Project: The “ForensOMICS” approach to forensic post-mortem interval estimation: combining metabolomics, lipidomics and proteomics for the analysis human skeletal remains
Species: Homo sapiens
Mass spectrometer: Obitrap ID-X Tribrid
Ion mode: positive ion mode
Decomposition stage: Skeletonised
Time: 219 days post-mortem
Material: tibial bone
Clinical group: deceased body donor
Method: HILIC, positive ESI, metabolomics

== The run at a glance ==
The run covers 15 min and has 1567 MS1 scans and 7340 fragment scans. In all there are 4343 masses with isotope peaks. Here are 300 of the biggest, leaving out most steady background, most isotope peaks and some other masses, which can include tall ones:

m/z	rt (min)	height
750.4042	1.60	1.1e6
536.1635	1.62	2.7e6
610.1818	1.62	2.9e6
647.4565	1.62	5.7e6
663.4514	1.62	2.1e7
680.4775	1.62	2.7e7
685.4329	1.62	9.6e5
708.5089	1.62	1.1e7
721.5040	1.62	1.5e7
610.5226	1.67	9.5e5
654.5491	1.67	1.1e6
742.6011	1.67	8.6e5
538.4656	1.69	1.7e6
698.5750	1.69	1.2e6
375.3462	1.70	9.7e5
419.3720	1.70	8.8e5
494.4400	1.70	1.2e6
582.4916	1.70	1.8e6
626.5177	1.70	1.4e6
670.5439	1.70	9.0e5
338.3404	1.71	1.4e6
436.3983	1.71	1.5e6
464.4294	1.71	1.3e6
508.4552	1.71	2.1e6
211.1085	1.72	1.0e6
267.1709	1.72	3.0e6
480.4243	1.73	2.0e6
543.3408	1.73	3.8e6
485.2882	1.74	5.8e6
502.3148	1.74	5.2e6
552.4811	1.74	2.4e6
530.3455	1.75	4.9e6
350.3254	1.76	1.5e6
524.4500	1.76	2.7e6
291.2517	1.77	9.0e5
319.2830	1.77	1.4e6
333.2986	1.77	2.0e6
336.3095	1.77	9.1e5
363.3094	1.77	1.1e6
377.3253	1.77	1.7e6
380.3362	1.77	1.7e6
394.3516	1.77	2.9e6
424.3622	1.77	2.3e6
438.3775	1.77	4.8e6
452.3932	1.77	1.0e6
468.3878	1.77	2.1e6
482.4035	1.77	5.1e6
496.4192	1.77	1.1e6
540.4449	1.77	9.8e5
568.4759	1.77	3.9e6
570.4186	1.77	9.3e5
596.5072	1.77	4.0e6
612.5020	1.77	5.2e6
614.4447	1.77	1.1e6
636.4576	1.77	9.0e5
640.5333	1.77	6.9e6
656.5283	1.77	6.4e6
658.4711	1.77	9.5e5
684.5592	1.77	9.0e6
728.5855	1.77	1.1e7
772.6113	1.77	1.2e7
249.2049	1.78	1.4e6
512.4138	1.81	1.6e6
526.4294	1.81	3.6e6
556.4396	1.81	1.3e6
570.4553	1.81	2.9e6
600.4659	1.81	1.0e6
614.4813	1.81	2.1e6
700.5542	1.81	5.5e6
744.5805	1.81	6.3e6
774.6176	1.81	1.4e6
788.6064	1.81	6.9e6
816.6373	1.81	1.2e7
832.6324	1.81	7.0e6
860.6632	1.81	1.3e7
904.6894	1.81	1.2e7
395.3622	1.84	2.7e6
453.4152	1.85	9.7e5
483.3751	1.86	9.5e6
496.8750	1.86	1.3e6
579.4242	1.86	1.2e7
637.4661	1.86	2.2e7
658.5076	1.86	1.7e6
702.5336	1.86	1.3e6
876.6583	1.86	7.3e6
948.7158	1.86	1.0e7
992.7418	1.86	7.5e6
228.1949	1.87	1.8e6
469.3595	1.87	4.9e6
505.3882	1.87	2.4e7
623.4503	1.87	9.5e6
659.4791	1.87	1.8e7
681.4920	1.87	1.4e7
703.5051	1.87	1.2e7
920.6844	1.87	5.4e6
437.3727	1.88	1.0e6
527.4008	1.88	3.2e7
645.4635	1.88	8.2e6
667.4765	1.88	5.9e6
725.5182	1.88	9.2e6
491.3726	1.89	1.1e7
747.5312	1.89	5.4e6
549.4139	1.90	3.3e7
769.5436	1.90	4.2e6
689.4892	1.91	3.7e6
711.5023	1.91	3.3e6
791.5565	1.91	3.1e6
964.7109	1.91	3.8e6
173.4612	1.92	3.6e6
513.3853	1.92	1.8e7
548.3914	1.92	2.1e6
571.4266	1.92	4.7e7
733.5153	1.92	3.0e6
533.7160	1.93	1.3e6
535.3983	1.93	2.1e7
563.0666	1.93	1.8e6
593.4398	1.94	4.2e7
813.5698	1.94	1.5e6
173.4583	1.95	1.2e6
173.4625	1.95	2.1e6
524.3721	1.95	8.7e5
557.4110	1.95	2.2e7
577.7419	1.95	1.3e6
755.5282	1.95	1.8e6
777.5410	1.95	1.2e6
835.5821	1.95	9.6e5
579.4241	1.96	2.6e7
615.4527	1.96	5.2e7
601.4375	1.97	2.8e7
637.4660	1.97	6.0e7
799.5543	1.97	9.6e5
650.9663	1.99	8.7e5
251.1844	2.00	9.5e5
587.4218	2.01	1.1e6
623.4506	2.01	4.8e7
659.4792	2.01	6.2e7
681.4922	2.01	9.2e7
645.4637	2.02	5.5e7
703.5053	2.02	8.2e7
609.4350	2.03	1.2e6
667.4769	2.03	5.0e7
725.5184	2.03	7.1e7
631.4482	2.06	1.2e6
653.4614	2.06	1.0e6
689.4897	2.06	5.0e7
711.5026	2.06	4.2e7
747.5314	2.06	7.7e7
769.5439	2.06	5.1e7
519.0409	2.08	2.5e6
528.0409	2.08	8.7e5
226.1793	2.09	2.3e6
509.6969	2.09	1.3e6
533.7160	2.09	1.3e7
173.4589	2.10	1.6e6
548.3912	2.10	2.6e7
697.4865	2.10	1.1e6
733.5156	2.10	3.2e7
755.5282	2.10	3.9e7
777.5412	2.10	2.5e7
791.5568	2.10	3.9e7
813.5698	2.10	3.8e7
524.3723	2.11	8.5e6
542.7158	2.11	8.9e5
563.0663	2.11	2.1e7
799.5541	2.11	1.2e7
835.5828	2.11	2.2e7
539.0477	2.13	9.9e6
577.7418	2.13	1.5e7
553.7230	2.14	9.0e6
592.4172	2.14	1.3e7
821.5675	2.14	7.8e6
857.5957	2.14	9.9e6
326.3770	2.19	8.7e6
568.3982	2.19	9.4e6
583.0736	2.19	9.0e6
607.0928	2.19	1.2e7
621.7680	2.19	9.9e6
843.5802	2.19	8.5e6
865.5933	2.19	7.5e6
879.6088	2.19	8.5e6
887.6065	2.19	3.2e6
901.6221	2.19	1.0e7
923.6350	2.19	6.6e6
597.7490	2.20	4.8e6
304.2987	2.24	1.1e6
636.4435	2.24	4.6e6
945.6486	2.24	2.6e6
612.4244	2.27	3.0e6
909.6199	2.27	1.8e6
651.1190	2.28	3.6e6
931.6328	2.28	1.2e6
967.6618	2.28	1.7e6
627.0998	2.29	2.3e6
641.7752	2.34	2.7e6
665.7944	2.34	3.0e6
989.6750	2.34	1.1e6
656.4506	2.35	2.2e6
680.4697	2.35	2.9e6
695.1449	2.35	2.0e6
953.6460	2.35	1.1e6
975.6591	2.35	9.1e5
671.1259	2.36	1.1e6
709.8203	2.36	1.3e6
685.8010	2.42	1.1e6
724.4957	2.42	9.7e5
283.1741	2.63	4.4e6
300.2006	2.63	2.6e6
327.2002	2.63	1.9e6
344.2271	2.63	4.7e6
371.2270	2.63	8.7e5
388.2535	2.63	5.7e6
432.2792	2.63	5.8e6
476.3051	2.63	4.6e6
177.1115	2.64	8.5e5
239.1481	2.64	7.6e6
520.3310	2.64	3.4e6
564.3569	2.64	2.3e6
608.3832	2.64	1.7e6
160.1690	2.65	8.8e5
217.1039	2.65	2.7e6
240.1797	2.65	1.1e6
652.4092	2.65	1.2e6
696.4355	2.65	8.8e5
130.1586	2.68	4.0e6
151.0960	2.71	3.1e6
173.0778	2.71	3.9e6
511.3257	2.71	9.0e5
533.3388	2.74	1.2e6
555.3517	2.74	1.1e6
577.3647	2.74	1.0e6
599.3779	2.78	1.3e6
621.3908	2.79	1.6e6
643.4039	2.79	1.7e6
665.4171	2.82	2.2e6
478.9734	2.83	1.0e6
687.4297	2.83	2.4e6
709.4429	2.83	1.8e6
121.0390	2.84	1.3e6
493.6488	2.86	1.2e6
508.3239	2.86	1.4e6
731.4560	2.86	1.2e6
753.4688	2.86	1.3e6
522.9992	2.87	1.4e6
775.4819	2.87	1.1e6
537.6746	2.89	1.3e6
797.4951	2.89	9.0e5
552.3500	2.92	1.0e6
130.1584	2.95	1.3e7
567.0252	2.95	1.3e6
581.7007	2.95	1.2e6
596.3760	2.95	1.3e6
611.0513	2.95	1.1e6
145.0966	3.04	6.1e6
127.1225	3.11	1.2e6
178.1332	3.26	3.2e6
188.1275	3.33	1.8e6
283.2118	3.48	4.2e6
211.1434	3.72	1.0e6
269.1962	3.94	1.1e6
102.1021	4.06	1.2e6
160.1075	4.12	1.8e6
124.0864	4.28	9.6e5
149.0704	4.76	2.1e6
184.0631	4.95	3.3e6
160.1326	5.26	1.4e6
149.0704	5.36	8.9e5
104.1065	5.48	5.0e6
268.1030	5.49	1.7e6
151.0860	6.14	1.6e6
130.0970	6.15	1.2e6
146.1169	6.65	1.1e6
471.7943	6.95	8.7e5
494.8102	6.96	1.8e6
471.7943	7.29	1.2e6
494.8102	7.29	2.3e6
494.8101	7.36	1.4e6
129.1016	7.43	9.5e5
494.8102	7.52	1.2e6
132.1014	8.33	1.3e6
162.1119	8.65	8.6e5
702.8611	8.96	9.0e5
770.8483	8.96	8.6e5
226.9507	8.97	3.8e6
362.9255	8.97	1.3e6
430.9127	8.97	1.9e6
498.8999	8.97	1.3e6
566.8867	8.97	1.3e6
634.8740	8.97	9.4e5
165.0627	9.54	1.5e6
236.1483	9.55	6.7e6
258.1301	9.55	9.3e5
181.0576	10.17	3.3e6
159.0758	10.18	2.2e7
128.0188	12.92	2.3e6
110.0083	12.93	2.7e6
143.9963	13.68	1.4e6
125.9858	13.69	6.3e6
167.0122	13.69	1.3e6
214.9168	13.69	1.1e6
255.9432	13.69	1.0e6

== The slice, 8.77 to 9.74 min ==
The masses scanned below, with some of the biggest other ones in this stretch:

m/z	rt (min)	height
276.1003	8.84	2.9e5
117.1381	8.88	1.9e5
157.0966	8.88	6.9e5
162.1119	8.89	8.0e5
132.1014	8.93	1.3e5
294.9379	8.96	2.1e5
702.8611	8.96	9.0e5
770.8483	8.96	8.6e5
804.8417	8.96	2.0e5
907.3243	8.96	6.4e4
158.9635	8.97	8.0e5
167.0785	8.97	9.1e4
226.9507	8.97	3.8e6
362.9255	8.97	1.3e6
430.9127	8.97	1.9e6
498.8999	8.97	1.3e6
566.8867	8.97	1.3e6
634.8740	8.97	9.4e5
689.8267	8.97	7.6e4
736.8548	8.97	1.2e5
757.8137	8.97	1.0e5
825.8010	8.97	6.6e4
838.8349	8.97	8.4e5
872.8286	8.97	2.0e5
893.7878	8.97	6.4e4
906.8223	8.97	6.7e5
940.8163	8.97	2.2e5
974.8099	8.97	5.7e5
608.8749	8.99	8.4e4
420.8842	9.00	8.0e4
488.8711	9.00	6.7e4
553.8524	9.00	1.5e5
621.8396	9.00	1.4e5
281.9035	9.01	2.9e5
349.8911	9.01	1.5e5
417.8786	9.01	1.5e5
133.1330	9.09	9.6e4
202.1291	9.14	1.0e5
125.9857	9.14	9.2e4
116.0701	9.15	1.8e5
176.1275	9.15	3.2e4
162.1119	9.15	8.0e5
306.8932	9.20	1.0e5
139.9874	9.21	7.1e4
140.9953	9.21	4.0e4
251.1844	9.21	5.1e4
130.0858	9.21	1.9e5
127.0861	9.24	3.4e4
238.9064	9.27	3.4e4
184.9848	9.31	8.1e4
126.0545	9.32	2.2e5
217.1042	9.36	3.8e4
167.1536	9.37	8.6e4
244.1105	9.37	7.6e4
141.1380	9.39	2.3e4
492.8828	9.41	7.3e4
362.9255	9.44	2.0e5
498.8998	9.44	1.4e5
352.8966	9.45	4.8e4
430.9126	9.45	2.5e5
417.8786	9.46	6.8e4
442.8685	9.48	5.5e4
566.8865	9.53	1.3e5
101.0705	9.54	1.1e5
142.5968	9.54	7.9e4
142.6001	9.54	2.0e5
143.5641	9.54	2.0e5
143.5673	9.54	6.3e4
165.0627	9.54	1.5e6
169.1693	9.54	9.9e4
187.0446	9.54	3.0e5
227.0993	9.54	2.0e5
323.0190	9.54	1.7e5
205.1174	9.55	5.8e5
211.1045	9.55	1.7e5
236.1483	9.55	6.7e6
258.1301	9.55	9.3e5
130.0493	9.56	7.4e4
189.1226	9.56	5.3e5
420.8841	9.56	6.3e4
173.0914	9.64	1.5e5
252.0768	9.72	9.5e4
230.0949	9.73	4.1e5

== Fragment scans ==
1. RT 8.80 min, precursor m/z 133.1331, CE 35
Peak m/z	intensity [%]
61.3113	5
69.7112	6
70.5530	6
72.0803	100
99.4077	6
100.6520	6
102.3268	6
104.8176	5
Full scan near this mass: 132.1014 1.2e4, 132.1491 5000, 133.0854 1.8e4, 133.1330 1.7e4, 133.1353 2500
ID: Ion formula C6H17N2O+; adduct and structure open. This scan alone may not settle the call. The spectrum may be mixed.
Peaks:
- 72.0803 C4H10N+ (loss of C2H7NO)

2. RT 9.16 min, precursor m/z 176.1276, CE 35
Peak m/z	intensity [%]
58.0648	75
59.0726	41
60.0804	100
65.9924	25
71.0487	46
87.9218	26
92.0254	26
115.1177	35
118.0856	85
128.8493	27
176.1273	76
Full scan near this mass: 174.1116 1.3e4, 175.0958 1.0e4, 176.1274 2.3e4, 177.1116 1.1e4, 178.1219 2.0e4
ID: Ion formula C8H18NO3+; adduct and structure open.
Peaks:
- 58.0648 C3H8N+
- 60.0804 C3H10N+
- 71.0487 C4H7O+
- 118.0856 C5H12NO2+ (loss of C3H6O)
- 176.1273 C8H18NO3+ precursor

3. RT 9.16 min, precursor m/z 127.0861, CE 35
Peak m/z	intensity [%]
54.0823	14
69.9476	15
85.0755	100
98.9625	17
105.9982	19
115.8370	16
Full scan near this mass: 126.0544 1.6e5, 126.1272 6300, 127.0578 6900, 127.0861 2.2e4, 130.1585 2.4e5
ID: C6H11N2O+; most likely C6H10N2O as [M+H]+. No structure assigned.
Peaks:
- 85.0755 C4H9N2+ (loss of C2H2O)

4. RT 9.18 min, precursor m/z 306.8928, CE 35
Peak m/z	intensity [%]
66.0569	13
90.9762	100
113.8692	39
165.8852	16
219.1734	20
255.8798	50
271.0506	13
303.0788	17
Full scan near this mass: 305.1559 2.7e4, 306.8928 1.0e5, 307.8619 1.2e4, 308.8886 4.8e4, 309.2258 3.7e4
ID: Reads as inorganic or metal-containing ion.

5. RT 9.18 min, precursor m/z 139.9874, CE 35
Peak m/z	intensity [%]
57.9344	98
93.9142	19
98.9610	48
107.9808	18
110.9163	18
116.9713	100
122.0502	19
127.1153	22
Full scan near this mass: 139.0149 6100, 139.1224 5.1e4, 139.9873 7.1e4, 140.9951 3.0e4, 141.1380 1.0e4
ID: Reads as inorganic or metal-containing ion.

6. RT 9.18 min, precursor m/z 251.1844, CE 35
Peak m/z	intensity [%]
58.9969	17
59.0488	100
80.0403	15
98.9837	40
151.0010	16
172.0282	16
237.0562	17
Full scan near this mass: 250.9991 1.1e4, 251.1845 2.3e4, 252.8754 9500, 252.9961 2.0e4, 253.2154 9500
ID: Ion formula probably C12H27O5+. This scan alone may not settle the call. Much of the strong signal is not assigned to this ion.

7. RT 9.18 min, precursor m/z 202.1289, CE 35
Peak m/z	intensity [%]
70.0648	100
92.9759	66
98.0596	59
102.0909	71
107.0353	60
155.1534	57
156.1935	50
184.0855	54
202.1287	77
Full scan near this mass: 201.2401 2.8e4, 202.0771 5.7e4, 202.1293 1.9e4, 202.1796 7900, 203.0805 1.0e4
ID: Ion formula C7H16N5O2+; adduct and structure open. This scan alone may not settle the call. The spectrum may be mixed.
Peaks:
- 70.0648 C4H8N+
- 98.0596 C5H8NO+
- 102.0909 C5H12NO+
- 107.0353 C4H3N4+
- 202.1287 C7H16N5O2+ precursor
Candidates for C7H15N5O2 [M+H]+, with the chance of each:
- NC(N)=NCCCC(N)C(=O)NC=O (in silico) 0.13
- 5-(diaminomethylideneamino)-2-formamidopentanamide, NC(=O)C(CCCN=C(N)N)NC=O (in silico) 0.05
- none of these 0.82

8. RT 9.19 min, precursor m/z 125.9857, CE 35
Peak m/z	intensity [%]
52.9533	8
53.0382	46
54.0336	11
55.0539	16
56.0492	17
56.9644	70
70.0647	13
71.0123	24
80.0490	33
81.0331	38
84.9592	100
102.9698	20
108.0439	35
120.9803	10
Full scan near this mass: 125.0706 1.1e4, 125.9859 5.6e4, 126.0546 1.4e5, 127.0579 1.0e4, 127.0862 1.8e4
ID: Unknown. The spectrum may be mixed.

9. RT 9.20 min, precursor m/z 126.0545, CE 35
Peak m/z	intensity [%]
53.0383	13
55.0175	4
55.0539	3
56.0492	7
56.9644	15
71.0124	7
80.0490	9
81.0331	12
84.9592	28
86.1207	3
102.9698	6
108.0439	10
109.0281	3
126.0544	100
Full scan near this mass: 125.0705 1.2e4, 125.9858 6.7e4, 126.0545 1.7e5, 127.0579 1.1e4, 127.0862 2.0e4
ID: C6H8NO2+; most likely C6H7NO2 as [M+H]+. No structure assigned.
Peaks:
- 53.0383 C4H5+ (loss of C2H3NO2)
- 55.0175 C3H3O+ (loss of C3H5NO)
- 55.0539 C4H7+ (loss of C2HNO2)
- 56.0492 C3H6N+ (loss of C3H2O2)
- 71.0124 C3H3O2+ (loss of C3H5N)
- 80.0490 C5H6N+ (loss of CH2O2)
- 81.0331 C5H5O+ (loss of CH3NO)
- 108.0439 C6H6NO+ (loss of H2O)
- 109.0281 C6H5O2+ (loss of NH3)
- 126.0544 C6H8NO2+ precursor
Candidates for C6H7NO2 [M+H]+, with the chance of each:
- 7-methyl-4H-1,4-oxazepin-5-one, CC1=CC(=O)NC=CO1 0.09
- 2-methyl-4H-1,4-oxazepin-5-one, CC1=CNC(=O)C=CO1 0.06
- Cc1occc(=O)c1N (in silico) 0.04
- 2-methyl-1,4-oxazepin-6-ol, CC1=CN=CC(O)=CO1 0.03
- Cc1c(N)occc1=O (in silico) 0.03
- none of these 0.75

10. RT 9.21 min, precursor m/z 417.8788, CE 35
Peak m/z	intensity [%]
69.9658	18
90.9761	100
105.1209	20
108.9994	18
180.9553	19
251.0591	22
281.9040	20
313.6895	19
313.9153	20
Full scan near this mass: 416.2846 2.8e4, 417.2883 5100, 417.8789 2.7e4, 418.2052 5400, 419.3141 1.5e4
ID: Reads as inorganic or metal-containing ion.

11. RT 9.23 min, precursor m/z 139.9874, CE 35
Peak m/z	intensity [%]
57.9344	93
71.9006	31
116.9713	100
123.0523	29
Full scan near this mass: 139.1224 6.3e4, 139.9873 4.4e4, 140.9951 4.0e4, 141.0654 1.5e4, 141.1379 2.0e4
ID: Reads as inorganic or metal-containing ion.

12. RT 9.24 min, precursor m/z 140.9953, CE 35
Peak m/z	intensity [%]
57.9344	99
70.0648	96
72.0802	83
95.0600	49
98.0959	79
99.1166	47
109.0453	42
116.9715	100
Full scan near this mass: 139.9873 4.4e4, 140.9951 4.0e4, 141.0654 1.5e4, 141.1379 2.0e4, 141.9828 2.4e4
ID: Reads as inorganic or metal-containing ion. This scan alone may not settle the call. The spectrum may be mixed.

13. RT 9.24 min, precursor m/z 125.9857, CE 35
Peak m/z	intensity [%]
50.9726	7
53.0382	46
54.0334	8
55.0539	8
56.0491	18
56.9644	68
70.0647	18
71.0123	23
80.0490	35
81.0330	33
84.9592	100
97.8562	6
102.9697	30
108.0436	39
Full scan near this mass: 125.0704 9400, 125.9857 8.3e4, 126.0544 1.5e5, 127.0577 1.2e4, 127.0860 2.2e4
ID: Unassigned. The spectrum may be mixed.

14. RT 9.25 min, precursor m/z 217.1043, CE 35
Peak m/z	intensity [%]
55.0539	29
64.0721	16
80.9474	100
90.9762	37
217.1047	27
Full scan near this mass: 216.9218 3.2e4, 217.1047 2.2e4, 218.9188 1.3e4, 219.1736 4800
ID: Reads as inorganic or metal-containing ion. This scan alone may not settle the call. The spectrum may be mixed.

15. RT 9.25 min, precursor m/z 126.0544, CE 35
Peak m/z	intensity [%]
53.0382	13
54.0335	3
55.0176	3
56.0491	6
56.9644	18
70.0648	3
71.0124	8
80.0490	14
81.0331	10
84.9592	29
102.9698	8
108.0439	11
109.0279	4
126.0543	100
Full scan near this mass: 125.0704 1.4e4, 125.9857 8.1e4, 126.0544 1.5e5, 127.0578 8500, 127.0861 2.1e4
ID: C6H8NO2+; most likely C6H7NO2 as [M+H]+. No structure assigned.
Peaks:
- 53.0382 C4H5+ (loss of C2H3NO2)
- 54.0335 C3H4N+ (loss of C3H4O2)
- 55.0176 C3H3O+ (loss of C3H5NO)
- 56.0491 C3H6N+ (loss of C3H2O2)
- 70.0648 C4H8N+ (loss of C2O2)
- 71.0124 C3H3O2+ (loss of C3H5N)
- 80.0490 C5H6N+ (loss of CH2O2)
- 81.0331 C5H5O+ (loss of CH3NO)
- 108.0439 C6H6NO+ (loss of H2O)
- 109.0279 C6H5O2+ (loss of NH3)
- 126.0543 C6H8NO2+ precursor
Candidates for C6H7NO2 [M+H]+, with the chance of each:
- 7-methyl-4H-1,4-oxazepin-5-one, CC1=CC(=O)NC=CO1 0.09
- 2-methyl-4H-1,4-oxazepin-5-one, CC1=CNC(=O)C=CO1 0.06
- Cc1occc(=O)c1N (in silico) 0.04
- 2-methyl-1,4-oxazepin-6-ol, CC1=CN=CC(O)=CO1 0.03
- Cc1c(N)occc1=O (in silico) 0.03
- none of these 0.75

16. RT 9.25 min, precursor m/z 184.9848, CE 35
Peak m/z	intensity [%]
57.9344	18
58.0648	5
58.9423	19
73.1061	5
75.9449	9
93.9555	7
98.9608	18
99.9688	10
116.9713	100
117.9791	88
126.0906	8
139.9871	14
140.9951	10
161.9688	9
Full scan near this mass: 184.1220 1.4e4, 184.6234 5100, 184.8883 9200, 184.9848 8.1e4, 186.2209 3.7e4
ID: Reads as inorganic or metal-containing ion.

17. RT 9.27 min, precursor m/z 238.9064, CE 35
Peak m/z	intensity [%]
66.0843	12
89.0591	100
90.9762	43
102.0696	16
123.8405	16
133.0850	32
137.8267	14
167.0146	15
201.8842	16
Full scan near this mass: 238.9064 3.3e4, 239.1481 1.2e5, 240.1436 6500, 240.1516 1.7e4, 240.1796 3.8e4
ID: Not annotated. The spectrum may be mixed.

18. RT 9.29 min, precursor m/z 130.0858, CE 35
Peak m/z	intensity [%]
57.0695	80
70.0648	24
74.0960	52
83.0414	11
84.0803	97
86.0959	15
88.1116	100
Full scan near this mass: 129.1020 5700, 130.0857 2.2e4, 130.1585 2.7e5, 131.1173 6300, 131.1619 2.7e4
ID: C6H12NO2+; most likely C6H11NO2 as [M+H]+. No structure assigned. This scan alone may not settle the call. The spectrum may be mixed.
Peaks:
- 57.0695 C4H9+ (loss of C2H3NO2)
- 70.0648 C4H8N+ (loss of C2H4O2)
- 74.0960 C4H12N+ (loss of C2O2)
- 84.0803 C5H10N+ (loss of CH2O2)
- 86.0959 C5H12N+ (loss of CO2)
Candidates for C6H11NO2 [M+H]+, with the chance of each:
- 2-iminohexanoic acid, CCCCC(=N)C(=O)O 0.04
- 2-imino-3-methylpentanoic acid, CCC(C)C(=N)C(=O)O 0.03
- Pipecolic acid, O=C(O)C1CCCCN1 0.03
- none of these 0.90

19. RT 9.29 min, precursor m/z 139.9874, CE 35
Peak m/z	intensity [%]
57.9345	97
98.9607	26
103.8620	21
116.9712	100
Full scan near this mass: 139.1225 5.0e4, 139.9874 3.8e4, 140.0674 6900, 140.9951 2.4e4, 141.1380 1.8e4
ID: Reads as inorganic or metal-containing ion.

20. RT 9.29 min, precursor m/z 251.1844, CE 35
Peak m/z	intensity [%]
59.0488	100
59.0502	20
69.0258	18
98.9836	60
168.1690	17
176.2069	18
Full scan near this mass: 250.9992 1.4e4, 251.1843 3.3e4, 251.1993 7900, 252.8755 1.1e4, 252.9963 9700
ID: Ion formula probably C12H27O5+. This scan alone may not settle the call.

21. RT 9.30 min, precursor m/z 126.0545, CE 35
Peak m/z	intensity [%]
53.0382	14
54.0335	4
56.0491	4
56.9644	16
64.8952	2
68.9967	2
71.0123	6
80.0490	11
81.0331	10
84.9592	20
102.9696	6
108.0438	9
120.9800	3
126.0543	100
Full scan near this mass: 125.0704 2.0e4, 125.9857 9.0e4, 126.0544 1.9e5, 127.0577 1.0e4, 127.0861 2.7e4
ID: C6H8NO2+; most likely C6H7NO2 as [M+H]+. No structure assigned.
Peaks:
- 53.0382 C4H5+ (loss of C2H3NO2)
- 54.0335 C3H4N+ (loss of C3H4O2)
- 56.0491 C3H6N+ (loss of C3H2O2)
- 68.9967 C3HO2+ (loss of C3H7N)
- 71.0123 C3H3O2+ (loss of C3H5N)
- 80.0490 C5H6N+ (loss of CH2O2)
- 81.0331 C5H5O+ (loss of CH3NO)
- 108.0438 C6H6NO+ (loss of H2O)
- 126.0543 C6H8NO2+ precursor
Candidates for C6H7NO2 [M+H]+, with the chance of each:
- 7-methyl-4H-1,4-oxazepin-5-one, CC1=CC(=O)NC=CO1 0.09
- 2-methyl-4H-1,4-oxazepin-5-one, CC1=CNC(=O)C=CO1 0.06
- Cc1occc(=O)c1N (in silico) 0.04
- 2-methyl-1,4-oxazepin-6-ol, CC1=CN=CC(O)=CO1 0.03
- Cc1c(N)occc1=O (in silico) 0.03
- none of these 0.75

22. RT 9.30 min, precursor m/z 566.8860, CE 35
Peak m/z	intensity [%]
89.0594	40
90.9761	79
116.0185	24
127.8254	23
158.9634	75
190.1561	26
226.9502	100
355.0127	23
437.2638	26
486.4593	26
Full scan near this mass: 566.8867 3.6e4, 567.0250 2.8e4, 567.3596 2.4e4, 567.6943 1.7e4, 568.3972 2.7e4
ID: Reads as salt cluster ion. The spectrum may be mixed.

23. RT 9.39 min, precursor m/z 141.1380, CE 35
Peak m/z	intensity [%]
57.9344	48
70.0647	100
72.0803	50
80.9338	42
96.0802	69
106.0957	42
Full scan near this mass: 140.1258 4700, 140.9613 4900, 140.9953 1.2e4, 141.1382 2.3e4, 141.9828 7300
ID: Ion formula C8H17N2+; adduct and structure open.
Peaks:
- 70.0647 C4H8N+ (loss of C4H9N)
- 72.0803 C4H10N+ (loss of C4H7N)
- 96.0802 C6H10N+ (loss of C2H7N)

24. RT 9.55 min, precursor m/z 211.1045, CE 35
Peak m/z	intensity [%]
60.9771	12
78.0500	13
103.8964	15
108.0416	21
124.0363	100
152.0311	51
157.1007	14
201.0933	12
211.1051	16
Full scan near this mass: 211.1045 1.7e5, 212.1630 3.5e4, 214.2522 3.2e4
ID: C8H16N2NaO3+; most likely C8H16N2O3 as [M+Na]+. No structure assigned.
Peaks:
- 108.0416 C4H7NNaO+
- 124.0363 C4H7NNaO2+ (loss of C4H9NO)
- 152.0311 C5H7NNaO3+ (loss of C3H9N)
- 211.1051 C8H16N2NaO3+ precursor
Candidates for C8H16N2O3 [M+Na]+, with the chance of each:
- DIBOA tetrahexose, C[N+](C)(C)C(CCC(N)=O)C(=O)[O-] 0.25
- none of these 0.75

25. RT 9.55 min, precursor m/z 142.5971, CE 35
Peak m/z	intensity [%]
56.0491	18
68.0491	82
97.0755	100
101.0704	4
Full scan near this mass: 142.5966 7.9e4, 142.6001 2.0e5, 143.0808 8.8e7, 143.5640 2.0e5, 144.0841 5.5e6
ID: Unassigned. The spectrum may be mixed.

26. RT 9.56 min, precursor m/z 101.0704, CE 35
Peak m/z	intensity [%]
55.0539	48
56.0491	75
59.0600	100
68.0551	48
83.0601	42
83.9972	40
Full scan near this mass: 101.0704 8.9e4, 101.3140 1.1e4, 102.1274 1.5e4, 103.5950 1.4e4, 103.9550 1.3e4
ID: C4H9N2O+; most likely C4H8N2O as [M+H]+. No structure assigned.
Peaks:
- 56.0491 C3H6N+ (loss of CH3NO)
- 59.0600 C2H7N2+ (loss of C2H2O)
- 83.0601 C4H7N2+ (loss of H2O)
Candidates for C4H8N2O [M+H]+, with the chance of each:
- N-(1-aminoethylidene)acetamide, CC(=O)N=C(C)N 0.05
- N'-ethenylacetohydrazide, C=CNNC(C)=O 0.05
- none of these 0.90

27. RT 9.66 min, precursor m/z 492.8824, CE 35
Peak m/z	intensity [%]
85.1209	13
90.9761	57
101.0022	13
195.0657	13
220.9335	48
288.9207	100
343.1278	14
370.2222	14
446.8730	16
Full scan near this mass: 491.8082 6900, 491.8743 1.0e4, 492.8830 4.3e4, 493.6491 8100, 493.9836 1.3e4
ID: Reads as inorganic or metal-containing ion.

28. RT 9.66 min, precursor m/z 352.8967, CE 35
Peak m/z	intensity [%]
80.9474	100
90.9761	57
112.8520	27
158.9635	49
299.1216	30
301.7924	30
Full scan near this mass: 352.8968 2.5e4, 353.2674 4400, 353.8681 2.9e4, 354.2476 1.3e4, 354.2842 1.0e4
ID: Reads as inorganic or metal-containing ion.

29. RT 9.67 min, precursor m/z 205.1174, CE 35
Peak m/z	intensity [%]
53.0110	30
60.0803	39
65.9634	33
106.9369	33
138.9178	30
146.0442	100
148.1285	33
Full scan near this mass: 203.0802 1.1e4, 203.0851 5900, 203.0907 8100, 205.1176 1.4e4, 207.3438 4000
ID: Ion formula C8H17N2O4+; adduct and structure open. This scan alone may not settle the call. Much of the strong signal is not assigned to this ion.

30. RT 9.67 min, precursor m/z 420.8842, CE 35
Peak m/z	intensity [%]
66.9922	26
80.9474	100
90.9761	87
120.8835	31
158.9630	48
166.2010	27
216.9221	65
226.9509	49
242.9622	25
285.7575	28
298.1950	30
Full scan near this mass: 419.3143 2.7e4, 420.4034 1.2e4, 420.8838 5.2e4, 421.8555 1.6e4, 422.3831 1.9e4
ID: Reads as inorganic or metal-containing ion.

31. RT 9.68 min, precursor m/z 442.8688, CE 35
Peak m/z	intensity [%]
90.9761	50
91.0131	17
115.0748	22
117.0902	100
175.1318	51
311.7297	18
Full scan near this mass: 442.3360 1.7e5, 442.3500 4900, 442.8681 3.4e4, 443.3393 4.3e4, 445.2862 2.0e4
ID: Not annotated. The spectrum may be mixed.

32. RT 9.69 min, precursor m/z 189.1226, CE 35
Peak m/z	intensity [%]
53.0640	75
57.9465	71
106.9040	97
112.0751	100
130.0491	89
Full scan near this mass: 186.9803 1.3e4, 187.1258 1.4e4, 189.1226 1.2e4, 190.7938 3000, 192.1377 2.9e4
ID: Comes out with scan 24, and the two masses fit one molecule, C8H16N2O3, as [M+Na]+ there and [M+H]+ here. So this ion is probably C8H17N2O3+.

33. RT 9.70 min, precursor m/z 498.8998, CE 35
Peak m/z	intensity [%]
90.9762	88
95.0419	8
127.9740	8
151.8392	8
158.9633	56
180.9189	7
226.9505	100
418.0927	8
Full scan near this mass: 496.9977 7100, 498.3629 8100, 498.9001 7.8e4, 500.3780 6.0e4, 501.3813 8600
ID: Reads as salt cluster ion.

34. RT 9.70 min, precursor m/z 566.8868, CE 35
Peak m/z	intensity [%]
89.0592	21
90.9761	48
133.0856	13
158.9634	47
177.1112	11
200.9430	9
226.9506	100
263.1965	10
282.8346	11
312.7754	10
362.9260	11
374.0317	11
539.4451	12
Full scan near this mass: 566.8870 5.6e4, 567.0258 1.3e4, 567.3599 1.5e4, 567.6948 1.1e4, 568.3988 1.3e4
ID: Reads as salt cluster ion.

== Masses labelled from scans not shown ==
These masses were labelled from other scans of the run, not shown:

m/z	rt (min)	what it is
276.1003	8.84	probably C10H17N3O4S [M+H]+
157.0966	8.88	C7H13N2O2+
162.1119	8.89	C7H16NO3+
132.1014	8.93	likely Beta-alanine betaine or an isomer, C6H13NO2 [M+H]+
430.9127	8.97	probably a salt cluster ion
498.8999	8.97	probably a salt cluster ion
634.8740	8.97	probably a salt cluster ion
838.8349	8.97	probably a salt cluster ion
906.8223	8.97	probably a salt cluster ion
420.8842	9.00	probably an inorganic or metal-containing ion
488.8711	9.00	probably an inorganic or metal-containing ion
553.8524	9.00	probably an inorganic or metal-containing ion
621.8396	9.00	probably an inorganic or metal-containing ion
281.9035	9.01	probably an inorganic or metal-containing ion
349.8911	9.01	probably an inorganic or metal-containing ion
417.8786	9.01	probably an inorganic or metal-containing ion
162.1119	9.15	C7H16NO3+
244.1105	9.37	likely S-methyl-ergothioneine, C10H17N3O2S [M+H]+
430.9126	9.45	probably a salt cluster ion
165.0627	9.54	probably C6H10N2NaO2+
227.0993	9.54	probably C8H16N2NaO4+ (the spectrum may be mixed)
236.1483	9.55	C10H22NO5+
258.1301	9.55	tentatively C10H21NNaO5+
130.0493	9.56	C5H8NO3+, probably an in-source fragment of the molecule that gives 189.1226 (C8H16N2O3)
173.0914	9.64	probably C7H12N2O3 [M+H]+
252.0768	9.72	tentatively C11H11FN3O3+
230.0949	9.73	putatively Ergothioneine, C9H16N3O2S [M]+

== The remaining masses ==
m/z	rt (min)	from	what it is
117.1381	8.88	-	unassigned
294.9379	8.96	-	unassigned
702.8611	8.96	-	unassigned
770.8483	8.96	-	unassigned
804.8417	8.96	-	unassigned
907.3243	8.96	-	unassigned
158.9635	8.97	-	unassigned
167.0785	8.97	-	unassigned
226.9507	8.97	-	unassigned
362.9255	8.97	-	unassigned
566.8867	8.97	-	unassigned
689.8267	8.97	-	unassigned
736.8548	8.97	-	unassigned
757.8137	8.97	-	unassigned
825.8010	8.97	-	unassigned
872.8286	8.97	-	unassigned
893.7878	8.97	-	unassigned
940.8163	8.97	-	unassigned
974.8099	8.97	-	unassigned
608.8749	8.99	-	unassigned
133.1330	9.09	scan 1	probably C6H17N2O+ (the spectrum may be mixed)
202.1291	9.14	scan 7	probably C7H16N5O2+ (the spectrum may be mixed)
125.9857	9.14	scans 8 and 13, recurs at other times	unassigned (perhaps background, or a peak's tail)
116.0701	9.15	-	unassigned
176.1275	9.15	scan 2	C8H18NO3+
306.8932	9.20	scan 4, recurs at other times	probably an inorganic or metal-containing ion (perhaps background, or a peak's tail)
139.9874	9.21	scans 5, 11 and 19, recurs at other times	probably an inorganic or metal-containing ion (perhaps background, or a peak's tail)
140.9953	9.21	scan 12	probably an inorganic or metal-containing ion
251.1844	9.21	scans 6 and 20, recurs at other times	tentatively C12H27O5+ (the spectrum may be mixed) (perhaps background, or a peak's tail)
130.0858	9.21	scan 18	probably C6H11NO2 [M+H]+ (the spectrum may be mixed)
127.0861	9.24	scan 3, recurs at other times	probably C6H10N2O [M+H]+ (perhaps background, or a peak's tail)
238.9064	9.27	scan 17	unassigned
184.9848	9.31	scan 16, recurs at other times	probably an inorganic or metal-containing ion (perhaps background, or a peak's tail)
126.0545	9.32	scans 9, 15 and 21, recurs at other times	probably C6H7NO2 [M+H]+ (perhaps background, or a peak's tail)
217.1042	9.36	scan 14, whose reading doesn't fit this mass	unassigned
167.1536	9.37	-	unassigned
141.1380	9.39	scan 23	C8H17N2+
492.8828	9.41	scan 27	probably an inorganic or metal-containing ion
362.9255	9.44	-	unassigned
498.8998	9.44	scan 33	probably a salt cluster ion
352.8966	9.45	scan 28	probably an inorganic or metal-containing ion
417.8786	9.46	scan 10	probably an inorganic or metal-containing ion
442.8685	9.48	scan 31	unassigned
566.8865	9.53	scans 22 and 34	probably a salt cluster ion
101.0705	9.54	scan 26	probably C4H8N2O [M+H]+
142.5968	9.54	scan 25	unassigned
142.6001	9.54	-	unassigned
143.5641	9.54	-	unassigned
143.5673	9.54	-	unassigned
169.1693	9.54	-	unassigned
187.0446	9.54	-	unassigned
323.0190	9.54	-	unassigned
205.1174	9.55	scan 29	probably C8H17N2O4+ (the spectrum may be mixed)
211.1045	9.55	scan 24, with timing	probably [M+Na]+ of the molecule that gives 189.1226 (C8H16N2O3)
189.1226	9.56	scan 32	probably C8H16N2O3 [M+H]+ (the spectrum may be mixed)
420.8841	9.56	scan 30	probably an inorganic or metal-containing ion

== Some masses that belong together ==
- At 9.56 min, 3 masses probably come from one molecule, C8H16N2O3: 189.1226 [M+H]+, 211.1045 [M+Na]+ and 130.0493 fragment.